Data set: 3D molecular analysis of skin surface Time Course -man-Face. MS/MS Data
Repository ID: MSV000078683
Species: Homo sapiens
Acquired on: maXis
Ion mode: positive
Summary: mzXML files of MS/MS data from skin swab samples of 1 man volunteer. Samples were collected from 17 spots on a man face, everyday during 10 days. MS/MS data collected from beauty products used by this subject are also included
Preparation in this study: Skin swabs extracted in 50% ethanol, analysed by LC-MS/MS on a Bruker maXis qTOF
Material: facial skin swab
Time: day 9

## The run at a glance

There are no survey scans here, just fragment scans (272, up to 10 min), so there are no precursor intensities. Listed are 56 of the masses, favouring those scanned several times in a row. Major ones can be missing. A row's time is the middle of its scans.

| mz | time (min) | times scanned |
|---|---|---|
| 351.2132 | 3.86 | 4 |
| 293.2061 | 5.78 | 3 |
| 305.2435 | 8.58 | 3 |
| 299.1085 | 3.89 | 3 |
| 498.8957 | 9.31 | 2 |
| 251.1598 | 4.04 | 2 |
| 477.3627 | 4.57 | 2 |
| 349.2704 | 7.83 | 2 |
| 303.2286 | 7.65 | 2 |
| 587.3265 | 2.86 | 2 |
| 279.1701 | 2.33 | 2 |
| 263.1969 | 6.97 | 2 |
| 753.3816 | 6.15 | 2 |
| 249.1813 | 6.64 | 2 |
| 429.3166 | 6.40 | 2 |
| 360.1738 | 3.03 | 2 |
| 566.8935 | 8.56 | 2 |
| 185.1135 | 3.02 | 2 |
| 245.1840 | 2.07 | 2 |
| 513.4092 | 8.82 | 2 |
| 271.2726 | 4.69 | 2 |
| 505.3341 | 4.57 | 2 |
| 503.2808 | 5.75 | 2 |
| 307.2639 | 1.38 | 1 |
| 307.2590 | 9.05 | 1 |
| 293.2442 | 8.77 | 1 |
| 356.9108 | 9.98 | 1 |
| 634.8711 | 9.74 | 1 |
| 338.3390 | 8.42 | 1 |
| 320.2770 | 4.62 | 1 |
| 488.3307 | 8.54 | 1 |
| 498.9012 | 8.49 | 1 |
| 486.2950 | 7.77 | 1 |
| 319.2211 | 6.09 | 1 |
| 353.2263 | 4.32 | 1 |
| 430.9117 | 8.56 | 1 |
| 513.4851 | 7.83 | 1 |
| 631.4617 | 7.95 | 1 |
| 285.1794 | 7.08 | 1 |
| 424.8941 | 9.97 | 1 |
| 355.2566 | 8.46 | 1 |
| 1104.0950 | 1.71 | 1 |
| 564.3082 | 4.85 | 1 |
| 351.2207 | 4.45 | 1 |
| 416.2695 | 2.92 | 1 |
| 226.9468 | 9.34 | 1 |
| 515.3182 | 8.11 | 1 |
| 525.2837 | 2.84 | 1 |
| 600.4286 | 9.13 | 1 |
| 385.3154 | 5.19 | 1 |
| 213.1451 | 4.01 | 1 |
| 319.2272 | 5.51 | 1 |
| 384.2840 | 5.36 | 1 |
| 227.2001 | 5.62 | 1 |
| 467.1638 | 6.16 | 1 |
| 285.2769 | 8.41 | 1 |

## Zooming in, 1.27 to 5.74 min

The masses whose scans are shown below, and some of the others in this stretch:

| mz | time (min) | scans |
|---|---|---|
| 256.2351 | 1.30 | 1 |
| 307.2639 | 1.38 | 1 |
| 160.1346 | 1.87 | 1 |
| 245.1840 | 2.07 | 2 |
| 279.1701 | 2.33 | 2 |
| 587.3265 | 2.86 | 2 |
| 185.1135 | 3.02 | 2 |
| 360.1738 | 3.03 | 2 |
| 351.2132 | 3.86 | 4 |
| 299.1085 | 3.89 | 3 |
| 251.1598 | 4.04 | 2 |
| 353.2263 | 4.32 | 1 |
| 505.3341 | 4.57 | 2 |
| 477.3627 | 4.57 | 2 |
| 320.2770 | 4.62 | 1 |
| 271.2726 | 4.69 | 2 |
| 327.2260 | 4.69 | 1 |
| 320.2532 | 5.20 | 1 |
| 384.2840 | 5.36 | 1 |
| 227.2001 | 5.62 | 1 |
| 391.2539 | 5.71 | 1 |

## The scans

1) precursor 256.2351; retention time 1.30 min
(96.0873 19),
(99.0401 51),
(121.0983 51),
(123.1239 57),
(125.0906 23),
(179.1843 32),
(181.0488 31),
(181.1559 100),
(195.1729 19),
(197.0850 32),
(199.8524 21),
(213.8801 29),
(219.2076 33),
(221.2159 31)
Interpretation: Best ion formula, uncertain: C16H31O2+. What was isolated is the M+1 isotope of that ion.

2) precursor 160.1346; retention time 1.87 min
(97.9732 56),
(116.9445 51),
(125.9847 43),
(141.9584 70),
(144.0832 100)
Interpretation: Best ion formula, uncertain: C8H18NO2+. Some main peaks are unassigned, so the spectrum may be mixed.

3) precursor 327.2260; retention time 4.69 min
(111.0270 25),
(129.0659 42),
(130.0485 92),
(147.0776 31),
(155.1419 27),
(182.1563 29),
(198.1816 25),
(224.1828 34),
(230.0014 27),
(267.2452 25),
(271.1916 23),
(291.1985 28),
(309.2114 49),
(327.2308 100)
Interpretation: Best ion formula, uncertain: C17H31N2O4+.

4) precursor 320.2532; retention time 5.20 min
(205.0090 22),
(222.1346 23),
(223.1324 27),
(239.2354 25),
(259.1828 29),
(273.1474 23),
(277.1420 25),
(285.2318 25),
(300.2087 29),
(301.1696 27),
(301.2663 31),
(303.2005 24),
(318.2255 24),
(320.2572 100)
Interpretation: Best ion formula, uncertain: C18H35NNaO2+. This ion alone may not settle the call. Some main peaks are unassigned, so the spectrum may be mixed.

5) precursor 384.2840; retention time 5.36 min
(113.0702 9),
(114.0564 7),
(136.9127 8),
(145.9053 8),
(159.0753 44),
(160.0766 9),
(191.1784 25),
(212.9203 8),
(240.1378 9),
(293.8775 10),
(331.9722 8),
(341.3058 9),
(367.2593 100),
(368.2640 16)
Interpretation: Best ion formula, uncertain: C20H38N3O4+. (p = 0.80).
Fragment ions: 367.2593 = C20H35N2O4+ (NH3 lost) | 191.1784 = C14H23+ (C6H15N3O4 lost) | 159.0753 = C6H11N2O3+ | 114.0564 = C5H8NO2+ | 113.0702 = C5H9N2O+

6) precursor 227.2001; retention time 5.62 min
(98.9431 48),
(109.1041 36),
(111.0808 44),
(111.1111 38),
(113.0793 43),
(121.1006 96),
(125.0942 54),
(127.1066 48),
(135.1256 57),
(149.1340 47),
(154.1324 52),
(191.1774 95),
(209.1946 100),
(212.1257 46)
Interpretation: Best ion formula, uncertain: C14H27O2+. Some main peaks are unassigned, so the spectrum may be mixed.

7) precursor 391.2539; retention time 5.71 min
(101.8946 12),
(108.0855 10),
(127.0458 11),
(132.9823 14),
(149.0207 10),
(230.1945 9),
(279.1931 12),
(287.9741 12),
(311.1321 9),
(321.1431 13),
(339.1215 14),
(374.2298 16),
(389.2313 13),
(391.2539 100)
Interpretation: Best ion formula, uncertain: C20H36N2NaO4+. This ion alone may not settle the call.

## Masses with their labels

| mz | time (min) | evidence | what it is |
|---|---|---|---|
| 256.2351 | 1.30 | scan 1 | perhaps an isotope peak of C16H31O2+ |
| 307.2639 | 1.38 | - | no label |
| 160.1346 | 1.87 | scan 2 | tentatively C8H18NO2+ (the spectrum may be mixed) |
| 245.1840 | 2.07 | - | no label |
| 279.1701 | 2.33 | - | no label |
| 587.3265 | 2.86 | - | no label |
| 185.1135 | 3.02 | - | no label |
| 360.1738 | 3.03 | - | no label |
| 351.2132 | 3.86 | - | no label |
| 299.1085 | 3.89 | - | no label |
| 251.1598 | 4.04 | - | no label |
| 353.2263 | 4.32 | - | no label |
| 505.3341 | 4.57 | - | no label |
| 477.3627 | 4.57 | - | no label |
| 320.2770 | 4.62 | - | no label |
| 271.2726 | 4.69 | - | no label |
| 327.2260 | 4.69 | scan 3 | tentatively C17H31N2O4+ |
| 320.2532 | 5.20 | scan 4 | tentatively C18H35NNaO2+ (the spectrum may be mixed) |
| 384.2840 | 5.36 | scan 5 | tentatively C20H38N3O4+ |
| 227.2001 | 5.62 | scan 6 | tentatively C14H27O2+ (the spectrum may be mixed) |
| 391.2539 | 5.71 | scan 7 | tentatively C20H36N2NaO4+ |